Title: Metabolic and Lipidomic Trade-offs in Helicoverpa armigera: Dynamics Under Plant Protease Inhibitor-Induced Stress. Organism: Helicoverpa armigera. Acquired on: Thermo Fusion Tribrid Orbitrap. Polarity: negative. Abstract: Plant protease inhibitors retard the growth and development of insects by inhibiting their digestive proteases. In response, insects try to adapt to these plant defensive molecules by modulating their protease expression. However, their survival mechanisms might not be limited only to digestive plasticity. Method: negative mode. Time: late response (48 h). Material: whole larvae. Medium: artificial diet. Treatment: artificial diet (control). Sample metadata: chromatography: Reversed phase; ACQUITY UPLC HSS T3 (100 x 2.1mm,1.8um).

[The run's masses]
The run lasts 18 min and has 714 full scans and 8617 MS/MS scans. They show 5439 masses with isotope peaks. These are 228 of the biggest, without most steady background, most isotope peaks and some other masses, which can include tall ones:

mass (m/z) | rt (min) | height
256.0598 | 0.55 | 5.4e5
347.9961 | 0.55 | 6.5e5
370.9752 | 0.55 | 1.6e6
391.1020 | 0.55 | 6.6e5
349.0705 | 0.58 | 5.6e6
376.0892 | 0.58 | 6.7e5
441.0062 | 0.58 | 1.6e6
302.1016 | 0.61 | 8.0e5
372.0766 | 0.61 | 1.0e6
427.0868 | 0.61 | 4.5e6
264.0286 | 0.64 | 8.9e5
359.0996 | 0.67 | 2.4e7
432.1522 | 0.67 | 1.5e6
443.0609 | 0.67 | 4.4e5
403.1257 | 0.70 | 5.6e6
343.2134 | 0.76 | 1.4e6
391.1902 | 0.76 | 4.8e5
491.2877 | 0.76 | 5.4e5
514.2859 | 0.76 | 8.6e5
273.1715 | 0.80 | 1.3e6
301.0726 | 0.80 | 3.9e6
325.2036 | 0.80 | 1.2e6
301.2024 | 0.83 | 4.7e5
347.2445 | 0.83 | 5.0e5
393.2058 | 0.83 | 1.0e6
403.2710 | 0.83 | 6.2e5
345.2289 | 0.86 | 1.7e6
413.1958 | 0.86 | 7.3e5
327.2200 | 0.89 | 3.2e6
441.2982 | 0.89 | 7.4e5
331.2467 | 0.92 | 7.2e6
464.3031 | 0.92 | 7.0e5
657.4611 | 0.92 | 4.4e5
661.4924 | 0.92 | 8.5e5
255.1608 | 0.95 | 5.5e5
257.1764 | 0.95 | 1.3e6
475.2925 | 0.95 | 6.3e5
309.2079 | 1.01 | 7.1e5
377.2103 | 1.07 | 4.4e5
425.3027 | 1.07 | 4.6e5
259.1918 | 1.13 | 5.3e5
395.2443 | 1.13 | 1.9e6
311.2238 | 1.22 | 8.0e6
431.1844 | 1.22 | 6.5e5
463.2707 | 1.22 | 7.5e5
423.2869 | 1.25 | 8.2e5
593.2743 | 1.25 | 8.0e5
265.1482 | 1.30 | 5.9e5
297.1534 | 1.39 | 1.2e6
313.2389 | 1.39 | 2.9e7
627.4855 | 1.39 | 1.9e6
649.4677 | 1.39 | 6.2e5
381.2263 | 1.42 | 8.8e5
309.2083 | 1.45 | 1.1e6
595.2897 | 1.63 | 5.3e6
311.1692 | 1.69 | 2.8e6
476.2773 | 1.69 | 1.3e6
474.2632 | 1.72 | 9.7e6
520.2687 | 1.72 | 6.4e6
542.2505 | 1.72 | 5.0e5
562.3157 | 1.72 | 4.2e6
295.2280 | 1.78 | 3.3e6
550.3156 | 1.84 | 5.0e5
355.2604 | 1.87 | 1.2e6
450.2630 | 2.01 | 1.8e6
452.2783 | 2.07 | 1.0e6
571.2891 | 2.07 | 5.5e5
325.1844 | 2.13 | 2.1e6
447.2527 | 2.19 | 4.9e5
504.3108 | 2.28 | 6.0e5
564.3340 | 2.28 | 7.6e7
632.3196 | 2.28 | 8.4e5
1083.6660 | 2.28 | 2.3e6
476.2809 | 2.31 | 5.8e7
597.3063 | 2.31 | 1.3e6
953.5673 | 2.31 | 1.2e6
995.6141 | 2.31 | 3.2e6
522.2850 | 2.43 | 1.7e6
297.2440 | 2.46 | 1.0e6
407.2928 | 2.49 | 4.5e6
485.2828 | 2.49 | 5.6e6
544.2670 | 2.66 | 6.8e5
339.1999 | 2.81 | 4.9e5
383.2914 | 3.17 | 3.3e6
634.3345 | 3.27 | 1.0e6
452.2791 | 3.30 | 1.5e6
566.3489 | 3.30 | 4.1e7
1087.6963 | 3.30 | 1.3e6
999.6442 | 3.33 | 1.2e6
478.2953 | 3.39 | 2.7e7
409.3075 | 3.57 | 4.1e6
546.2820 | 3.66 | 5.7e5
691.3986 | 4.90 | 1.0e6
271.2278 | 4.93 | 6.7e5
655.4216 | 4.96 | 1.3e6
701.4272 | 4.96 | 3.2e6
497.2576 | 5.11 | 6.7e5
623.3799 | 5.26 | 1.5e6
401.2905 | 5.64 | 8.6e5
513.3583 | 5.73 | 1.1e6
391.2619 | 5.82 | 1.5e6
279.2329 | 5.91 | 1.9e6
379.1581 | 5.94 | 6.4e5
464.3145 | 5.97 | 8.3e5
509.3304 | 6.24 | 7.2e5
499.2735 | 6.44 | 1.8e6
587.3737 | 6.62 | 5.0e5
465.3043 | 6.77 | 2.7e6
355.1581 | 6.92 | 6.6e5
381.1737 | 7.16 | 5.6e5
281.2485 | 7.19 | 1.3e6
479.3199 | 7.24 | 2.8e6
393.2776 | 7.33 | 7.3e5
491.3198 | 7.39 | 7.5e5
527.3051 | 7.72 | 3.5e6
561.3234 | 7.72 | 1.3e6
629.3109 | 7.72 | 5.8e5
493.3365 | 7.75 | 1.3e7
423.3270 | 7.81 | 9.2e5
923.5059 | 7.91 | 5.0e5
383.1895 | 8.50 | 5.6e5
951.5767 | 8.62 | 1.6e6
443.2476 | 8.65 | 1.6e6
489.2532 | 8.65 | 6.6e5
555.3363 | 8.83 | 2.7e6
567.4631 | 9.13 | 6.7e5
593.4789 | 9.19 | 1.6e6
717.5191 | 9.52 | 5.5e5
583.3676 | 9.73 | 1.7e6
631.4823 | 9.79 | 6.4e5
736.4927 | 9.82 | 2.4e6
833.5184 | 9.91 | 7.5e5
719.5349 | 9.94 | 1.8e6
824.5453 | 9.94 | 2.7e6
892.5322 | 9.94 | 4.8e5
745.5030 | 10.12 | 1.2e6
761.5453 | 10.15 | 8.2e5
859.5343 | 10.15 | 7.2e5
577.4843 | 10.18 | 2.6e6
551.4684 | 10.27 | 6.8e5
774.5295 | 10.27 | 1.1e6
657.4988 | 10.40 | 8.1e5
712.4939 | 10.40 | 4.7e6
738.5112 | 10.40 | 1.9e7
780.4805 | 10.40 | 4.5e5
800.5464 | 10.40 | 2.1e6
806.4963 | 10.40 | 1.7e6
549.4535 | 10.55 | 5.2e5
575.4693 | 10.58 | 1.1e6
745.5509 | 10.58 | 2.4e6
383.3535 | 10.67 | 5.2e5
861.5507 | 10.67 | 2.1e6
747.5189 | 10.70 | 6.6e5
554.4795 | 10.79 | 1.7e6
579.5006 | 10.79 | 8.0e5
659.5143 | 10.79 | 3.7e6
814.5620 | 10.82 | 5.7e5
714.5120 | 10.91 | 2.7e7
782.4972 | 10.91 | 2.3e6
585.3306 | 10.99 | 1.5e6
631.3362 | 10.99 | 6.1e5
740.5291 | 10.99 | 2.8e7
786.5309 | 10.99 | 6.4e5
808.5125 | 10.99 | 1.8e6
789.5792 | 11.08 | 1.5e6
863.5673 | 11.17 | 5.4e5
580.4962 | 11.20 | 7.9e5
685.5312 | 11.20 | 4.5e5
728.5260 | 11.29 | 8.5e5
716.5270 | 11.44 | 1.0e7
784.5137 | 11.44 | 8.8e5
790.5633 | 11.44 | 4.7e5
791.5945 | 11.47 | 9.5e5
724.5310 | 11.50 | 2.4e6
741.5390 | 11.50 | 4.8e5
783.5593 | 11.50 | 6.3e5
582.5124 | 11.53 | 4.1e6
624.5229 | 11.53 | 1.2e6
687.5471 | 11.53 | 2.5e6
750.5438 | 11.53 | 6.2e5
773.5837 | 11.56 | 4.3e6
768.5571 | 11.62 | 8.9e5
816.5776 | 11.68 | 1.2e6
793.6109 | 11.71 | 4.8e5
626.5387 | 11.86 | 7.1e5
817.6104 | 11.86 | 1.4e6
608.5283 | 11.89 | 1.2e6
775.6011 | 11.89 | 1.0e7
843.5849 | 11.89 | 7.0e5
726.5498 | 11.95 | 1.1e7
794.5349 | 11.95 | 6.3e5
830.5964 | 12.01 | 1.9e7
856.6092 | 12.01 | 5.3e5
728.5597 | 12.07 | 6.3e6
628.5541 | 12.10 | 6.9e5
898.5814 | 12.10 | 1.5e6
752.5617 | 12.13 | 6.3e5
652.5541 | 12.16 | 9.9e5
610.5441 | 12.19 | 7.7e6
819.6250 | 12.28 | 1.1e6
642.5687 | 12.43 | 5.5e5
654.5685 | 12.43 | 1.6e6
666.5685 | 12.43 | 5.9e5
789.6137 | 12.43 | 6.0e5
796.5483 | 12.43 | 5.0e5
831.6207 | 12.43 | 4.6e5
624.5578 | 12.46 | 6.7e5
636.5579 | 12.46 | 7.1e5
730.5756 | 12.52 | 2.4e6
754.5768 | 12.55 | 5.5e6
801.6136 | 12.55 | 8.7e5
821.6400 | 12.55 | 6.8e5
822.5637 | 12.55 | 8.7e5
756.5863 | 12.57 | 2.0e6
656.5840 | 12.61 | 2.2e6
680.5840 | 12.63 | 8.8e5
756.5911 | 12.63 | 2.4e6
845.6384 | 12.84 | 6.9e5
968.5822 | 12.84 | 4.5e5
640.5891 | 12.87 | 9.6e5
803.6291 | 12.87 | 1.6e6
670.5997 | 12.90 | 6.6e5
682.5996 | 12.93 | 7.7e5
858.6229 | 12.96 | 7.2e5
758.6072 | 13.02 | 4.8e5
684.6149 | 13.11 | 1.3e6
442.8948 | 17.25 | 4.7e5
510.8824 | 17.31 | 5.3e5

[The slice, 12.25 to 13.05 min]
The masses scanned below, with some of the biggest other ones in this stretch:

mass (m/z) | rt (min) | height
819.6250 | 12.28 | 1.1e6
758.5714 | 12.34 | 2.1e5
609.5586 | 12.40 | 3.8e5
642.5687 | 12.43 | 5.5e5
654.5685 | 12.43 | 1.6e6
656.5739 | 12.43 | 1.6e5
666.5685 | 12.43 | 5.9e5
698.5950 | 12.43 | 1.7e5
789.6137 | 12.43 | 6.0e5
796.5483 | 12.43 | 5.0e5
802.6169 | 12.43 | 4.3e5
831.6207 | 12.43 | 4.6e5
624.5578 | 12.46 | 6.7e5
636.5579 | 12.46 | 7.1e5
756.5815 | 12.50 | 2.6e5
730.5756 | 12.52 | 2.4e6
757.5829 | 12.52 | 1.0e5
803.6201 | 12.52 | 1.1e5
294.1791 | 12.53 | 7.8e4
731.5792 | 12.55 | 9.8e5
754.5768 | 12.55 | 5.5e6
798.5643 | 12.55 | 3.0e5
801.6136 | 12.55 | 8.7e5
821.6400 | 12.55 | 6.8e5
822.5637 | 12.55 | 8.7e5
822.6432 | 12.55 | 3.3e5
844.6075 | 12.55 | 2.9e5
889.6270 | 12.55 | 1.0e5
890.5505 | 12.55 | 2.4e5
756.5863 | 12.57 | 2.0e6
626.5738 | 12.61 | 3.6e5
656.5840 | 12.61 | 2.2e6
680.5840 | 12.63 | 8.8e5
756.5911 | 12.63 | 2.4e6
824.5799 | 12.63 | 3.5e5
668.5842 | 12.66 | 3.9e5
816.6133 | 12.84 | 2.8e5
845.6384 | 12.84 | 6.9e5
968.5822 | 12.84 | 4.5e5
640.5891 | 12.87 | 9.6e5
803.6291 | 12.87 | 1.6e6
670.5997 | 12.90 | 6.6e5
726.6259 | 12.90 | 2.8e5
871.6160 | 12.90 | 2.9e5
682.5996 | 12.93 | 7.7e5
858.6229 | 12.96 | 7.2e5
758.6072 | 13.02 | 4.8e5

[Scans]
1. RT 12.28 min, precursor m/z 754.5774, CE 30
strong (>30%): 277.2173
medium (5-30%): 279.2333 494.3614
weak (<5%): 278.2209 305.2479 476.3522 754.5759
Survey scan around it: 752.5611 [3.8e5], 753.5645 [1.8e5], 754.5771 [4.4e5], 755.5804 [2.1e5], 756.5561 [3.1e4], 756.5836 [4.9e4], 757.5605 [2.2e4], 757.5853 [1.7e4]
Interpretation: Ion C43H81NO7P-, likely [M-H]- of C43H82NO7P; structure open. (p = 0.97). Likely class: Glycerophospholipids.
Fragment ions: 754.5759 = C43H81NO7P- precursor; 494.3614 = C25H53NO6P-; 279.2333 = C18H31O2-; 277.2173 = C18H29O2-

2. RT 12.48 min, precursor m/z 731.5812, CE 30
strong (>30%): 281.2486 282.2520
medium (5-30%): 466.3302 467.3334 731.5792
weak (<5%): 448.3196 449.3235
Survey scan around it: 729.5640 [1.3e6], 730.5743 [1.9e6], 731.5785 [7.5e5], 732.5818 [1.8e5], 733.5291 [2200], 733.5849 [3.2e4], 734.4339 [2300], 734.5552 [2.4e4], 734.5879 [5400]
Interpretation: Probably PE O-36:1, C41H82NO7P, as [M-H]-. The selected precursor is its M+1 isotope peak. (p = 0.87)

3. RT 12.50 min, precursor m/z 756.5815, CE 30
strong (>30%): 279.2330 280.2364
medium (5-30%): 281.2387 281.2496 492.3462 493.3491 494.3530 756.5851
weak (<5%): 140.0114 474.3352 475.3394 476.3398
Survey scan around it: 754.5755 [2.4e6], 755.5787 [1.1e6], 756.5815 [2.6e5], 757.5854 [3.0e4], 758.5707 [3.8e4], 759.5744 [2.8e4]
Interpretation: Best ion formula, uncertain: C43H81NO7P-. The selected precursor is its M+2 isotope peak.

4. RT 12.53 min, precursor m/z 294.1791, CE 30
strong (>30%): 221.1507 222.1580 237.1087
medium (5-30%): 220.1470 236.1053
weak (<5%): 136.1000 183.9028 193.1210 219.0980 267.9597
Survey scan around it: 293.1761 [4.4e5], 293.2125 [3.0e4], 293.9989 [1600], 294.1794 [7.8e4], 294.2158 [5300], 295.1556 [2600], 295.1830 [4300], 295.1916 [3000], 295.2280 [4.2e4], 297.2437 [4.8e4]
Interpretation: Ion formula C17H25O4-; adduct and structure open. The selected precursor is its M+1 isotope peak.

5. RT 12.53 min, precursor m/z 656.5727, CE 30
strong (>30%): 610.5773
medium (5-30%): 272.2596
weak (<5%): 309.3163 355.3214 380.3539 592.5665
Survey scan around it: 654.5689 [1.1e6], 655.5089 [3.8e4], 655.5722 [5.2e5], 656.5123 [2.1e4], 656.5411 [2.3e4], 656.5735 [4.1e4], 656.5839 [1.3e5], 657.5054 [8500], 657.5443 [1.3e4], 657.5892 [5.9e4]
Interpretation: Reads as inorganic or metal-containing ion. (p = 0.80) The spectrum may be mixed.

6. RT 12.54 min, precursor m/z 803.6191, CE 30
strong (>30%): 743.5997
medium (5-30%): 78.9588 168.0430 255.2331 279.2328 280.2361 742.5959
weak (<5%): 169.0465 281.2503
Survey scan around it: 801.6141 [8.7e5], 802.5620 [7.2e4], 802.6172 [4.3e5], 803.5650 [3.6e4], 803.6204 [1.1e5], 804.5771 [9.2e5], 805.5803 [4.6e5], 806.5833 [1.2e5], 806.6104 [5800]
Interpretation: A weak lead: SM 38:2;O2, C43H85N2O6P, [M+HCOO]-. The selected precursor is its M+2 isotope peak. (p = 0.68)

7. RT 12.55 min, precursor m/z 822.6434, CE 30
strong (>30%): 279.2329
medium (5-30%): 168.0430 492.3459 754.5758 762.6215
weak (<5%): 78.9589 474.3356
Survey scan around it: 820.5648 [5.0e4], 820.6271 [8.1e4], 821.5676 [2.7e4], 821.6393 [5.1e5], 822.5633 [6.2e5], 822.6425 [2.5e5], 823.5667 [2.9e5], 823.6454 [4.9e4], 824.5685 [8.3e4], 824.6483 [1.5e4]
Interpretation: Probably SM 38:0;O3, C43H89N2O7P, as [M+HCOO]-. The selected precursor is its M+1 isotope peak. (p = 0.70) The spectrum may be mixed.

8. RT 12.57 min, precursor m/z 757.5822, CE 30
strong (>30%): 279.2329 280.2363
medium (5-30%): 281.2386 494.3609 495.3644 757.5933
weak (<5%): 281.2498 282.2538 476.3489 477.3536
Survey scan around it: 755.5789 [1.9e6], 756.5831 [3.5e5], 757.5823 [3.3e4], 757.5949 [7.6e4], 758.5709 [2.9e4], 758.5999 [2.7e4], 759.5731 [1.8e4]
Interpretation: Best ion formula, uncertain: C42H82N2O7P-. Another ion of the same compound would help confirm this. (p = 0.56) The spectrum may be mixed.
Fragment ions: 757.5933 = C42H82N2O7P- precursor; 494.3609 = C25H53NO6P-; 279.2329 = C18H31O2-

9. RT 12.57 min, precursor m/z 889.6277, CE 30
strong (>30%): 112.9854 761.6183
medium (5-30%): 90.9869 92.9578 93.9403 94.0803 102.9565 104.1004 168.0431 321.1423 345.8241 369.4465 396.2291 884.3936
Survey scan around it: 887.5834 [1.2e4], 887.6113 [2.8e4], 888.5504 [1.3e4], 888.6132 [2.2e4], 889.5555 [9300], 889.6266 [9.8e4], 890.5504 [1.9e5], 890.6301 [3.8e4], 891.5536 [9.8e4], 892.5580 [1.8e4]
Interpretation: Best ion formula, uncertain: C45H91N2NaO11P-. Another ion of the same compound would help confirm this. (p = 0.74).
Fragment ions: 112.9854 = C2H2NaO4-; 102.9565 = HNaO3P-

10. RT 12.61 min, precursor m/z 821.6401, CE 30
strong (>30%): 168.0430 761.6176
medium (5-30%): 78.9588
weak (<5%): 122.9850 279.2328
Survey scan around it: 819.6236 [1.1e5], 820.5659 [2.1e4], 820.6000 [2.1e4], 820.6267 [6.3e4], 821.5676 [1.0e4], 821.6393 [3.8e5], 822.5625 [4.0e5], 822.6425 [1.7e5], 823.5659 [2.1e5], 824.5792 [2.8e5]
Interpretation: Probably SM 38:0;O3, C43H89N2O7P, as [M+HCOO]-. (p = 0.75).
Fragment ions: 761.6176 = C42H86N2O7P- loss of C2H4O2; 168.0430 = C4H11NO4P-; 78.9588 = O3P-

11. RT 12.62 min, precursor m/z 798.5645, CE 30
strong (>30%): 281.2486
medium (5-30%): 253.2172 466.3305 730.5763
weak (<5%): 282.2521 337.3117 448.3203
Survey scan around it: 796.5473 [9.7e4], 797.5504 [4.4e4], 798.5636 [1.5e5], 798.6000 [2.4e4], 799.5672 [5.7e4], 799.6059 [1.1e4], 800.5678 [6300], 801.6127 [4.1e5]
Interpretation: Ion formula C42H82NNaO9P-; adduct and structure open. (p = 0.96). Likely class: Glycerophospholipids. Another ion of the same compound would help confirm this.
Fragment ions: 466.3305 = C23H49NO6P-; 281.2486 = C18H33O2-; 253.2172 = C16H29O2-

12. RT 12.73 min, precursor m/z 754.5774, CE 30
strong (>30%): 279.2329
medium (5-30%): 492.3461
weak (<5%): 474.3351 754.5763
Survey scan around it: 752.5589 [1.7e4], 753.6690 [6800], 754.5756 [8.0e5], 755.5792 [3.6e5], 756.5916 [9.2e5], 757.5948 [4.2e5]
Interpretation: Lipid PE O-38:3 (C43H82NO7P, [M-H]-); chains and positions are not fixed. (p = 0.92).
Fragment ions: 754.5763 = C43H81NO7P- precursor; 492.3461 = C25H51NO6P-; 279.2329 = C18H31O2-

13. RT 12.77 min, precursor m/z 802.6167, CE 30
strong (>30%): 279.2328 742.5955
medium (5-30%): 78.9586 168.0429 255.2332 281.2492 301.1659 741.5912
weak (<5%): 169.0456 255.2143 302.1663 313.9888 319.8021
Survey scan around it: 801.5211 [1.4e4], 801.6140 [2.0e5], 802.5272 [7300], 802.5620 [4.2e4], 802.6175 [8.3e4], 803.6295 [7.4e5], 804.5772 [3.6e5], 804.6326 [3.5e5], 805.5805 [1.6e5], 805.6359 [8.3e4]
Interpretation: Lipid SM 38:2;O2 (C43H85N2O6P, [M+HCOO]-); chains and positions are not fixed. The selected precursor is its M+1 isotope peak. (p = 0.90)

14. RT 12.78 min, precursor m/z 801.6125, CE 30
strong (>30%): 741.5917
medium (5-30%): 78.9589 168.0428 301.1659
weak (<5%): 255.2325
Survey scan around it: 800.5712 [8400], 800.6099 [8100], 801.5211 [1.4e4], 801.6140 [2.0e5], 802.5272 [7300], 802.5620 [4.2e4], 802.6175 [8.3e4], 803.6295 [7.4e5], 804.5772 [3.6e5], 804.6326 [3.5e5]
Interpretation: Fragments are those of a sphingomyelin. Mass fits SM 38:2;O2, C43H85N2O6P, as [M+HCOO]-.
Fragment ions: 741.5917 = C42H82N2O6P- loss of C2H4O2; 168.0428 = C4H11NO4P-; 78.9589 = O3P-

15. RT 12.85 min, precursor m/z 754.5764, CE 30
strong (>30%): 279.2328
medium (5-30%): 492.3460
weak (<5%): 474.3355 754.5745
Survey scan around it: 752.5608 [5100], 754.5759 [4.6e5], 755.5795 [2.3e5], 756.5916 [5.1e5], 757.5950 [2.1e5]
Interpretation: Ion formula C43H81NO7P-; adduct and structure open. (p = 1.00). Likely class: Glycerophospholipids.
Fragment ions: 754.5745 = C43H81NO7P- precursor; 492.3460 = C25H51NO6P-; 474.3355 = C25H49NO5P-; 279.2328 = C18H31O2-

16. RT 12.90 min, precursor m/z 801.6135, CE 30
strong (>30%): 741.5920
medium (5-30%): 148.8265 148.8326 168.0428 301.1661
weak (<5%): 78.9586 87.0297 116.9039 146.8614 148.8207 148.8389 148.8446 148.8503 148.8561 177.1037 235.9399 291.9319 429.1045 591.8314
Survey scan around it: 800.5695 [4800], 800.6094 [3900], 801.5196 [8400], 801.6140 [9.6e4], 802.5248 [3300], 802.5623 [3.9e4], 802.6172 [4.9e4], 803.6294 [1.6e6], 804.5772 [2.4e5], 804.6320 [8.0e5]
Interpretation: [M+HCOO]- of SM 38:2;O2, C43H85N2O6P (rule-based lipid annotation). Sum composition; the individual chains are not resolved.
Fragment ions: 741.5920 = C42H82N2O6P- loss of C2H4O2; 168.0428 = C4H11NO4P-

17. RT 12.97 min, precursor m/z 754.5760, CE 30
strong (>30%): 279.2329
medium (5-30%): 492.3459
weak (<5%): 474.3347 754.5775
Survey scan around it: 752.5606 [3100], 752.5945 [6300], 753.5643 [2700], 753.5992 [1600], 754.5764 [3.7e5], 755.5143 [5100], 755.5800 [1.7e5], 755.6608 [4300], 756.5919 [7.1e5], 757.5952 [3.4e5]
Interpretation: Lipid PE O-38:3 (C43H82NO7P, [M-H]-); chains and positions are not fixed. (p = 0.92).
Fragment ions: 754.5775 = C43H81NO7P- precursor; 492.3459 = C25H51NO6P-; 279.2329 = C18H31O2-

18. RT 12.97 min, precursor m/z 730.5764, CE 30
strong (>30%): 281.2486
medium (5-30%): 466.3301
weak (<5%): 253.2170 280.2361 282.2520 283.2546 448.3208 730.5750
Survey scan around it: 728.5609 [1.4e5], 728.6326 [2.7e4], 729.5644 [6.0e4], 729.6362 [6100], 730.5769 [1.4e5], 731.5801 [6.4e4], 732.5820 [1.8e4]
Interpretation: Ion C41H81NO7P-, likely [M-H]- of C41H82NO7P; structure open. (p = 0.99).
Fragment ions: 730.5750 = C41H81NO7P- precursor; 466.3301 = C23H49NO6P-; 281.2486 = C18H33O2-; 253.2170 = C16H29O2-

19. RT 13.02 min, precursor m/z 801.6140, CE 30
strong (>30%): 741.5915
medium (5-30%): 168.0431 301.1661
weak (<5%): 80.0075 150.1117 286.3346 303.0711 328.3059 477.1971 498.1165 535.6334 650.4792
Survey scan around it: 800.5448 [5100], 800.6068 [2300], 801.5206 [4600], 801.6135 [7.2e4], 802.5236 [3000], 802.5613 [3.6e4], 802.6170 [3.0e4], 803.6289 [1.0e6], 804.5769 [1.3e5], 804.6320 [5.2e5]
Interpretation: Fragments are those of a sphingomyelin. Mass fits SM 38:2;O2, C43H85N2O6P, as [M+HCOO]-.
Fragment ions: 741.5915 = C42H82N2O6P- loss of C2H4O2; 168.0431 = C4H11NO4P-

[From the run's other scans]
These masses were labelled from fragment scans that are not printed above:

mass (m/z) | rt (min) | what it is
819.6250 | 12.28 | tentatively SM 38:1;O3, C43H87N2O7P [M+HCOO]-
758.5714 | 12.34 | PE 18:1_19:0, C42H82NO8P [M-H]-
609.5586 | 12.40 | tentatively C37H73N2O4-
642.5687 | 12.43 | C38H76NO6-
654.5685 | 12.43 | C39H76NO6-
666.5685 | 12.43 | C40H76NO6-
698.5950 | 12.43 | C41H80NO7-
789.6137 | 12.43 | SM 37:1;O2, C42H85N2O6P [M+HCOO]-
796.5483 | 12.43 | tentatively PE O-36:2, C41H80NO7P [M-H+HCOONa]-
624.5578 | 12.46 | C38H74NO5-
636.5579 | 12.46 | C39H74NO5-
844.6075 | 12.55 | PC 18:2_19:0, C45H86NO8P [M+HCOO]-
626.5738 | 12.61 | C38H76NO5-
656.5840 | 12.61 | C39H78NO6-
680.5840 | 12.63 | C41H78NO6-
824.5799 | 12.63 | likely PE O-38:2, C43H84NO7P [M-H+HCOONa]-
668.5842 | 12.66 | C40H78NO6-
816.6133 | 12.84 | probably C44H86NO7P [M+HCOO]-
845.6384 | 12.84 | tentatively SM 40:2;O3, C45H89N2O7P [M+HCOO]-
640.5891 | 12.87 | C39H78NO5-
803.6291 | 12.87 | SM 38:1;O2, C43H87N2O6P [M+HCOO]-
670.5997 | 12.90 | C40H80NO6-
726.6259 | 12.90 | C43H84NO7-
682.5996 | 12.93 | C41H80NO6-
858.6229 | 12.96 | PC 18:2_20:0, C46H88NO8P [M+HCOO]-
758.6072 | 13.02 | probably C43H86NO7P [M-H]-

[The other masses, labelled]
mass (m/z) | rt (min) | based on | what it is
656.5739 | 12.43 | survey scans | probably an isotope peak of 654.5685
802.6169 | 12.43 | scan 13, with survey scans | probably an isotope peak of 801.6136
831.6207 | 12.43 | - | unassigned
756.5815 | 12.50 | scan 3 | perhaps an isotope peak of C43H81NO7P-
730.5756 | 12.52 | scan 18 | probably C41H82NO7P [M-H]-
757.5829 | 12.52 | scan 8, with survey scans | probably an isotope peak of 754.5768, and not the ion that its scan alone suggests
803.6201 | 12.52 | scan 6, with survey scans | probably an isotope peak of 801.6136
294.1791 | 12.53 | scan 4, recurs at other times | perhaps an isotope peak of C17H25O4- (perhaps background, or a peak's tail)
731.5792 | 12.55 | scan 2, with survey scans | probably an isotope peak of 730.5756
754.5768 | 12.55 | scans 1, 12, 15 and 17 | PE O-38:3, C43H82NO7P [M-H]-
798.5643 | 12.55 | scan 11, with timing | probably [M-H+HCOONa]- of the molecule that gives 730.5756 (C41H82NO7P)
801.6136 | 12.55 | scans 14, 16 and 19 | SM 38:2;O2, C43H85N2O6P [M+HCOO]-
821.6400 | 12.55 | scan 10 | likely SM 38:0;O3, C43H89N2O7P [M+HCOO]-
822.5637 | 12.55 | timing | probably [M-H+HCOONa]- of the molecule that gives 754.5768 (PE O-38:3)
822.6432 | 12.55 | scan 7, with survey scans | probably an isotope peak of 821.6400
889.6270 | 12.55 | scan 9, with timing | probably [M+HCOO+HCOONa]- of the molecule that gives 821.6400 (likely SM 38:0;O3)
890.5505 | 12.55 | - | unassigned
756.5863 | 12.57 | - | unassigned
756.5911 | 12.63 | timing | probably [M-H]- of the molecule that gives 824.5799 (likely PE O-38:2)
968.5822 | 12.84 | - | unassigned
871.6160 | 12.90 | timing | probably [M+HCOO+HCOONa]- of the molecule that gives 803.6291 (SM 38:1;O2)

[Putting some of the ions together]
- At 12.52 min, 2 masses probably come from one molecule, C41H82NO7P: 730.5756 [M-H]- and 798.5643 [M-H+HCOONa]-.
- At 12.55 min, 2 masses probably come from one molecule, PE O-38:3 (C43H82NO7P): 754.5768 [M-H]- and 822.5637 [M-H+HCOONa]-.
- At 12.55 min, 2 masses probably come from one molecule, likely SM 38:0;O3 (C43H89N2O7P): 821.6400 [M+HCOO]- and 889.6270 [M+HCOO+HCOONa]-.
- At 12.63 min, 2 masses probably come from one molecule, likely PE O-38:2 (C43H84NO7P): 824.5799 [M-H+HCOONa]- and 756.5911 [M-H]-.
- At 12.87 min, 2 masses probably come from one molecule, SM 38:1;O2 (C43H87N2O6P): 803.6291 [M+HCOO]- and 871.6160 [M+HCOO+HCOONa]-.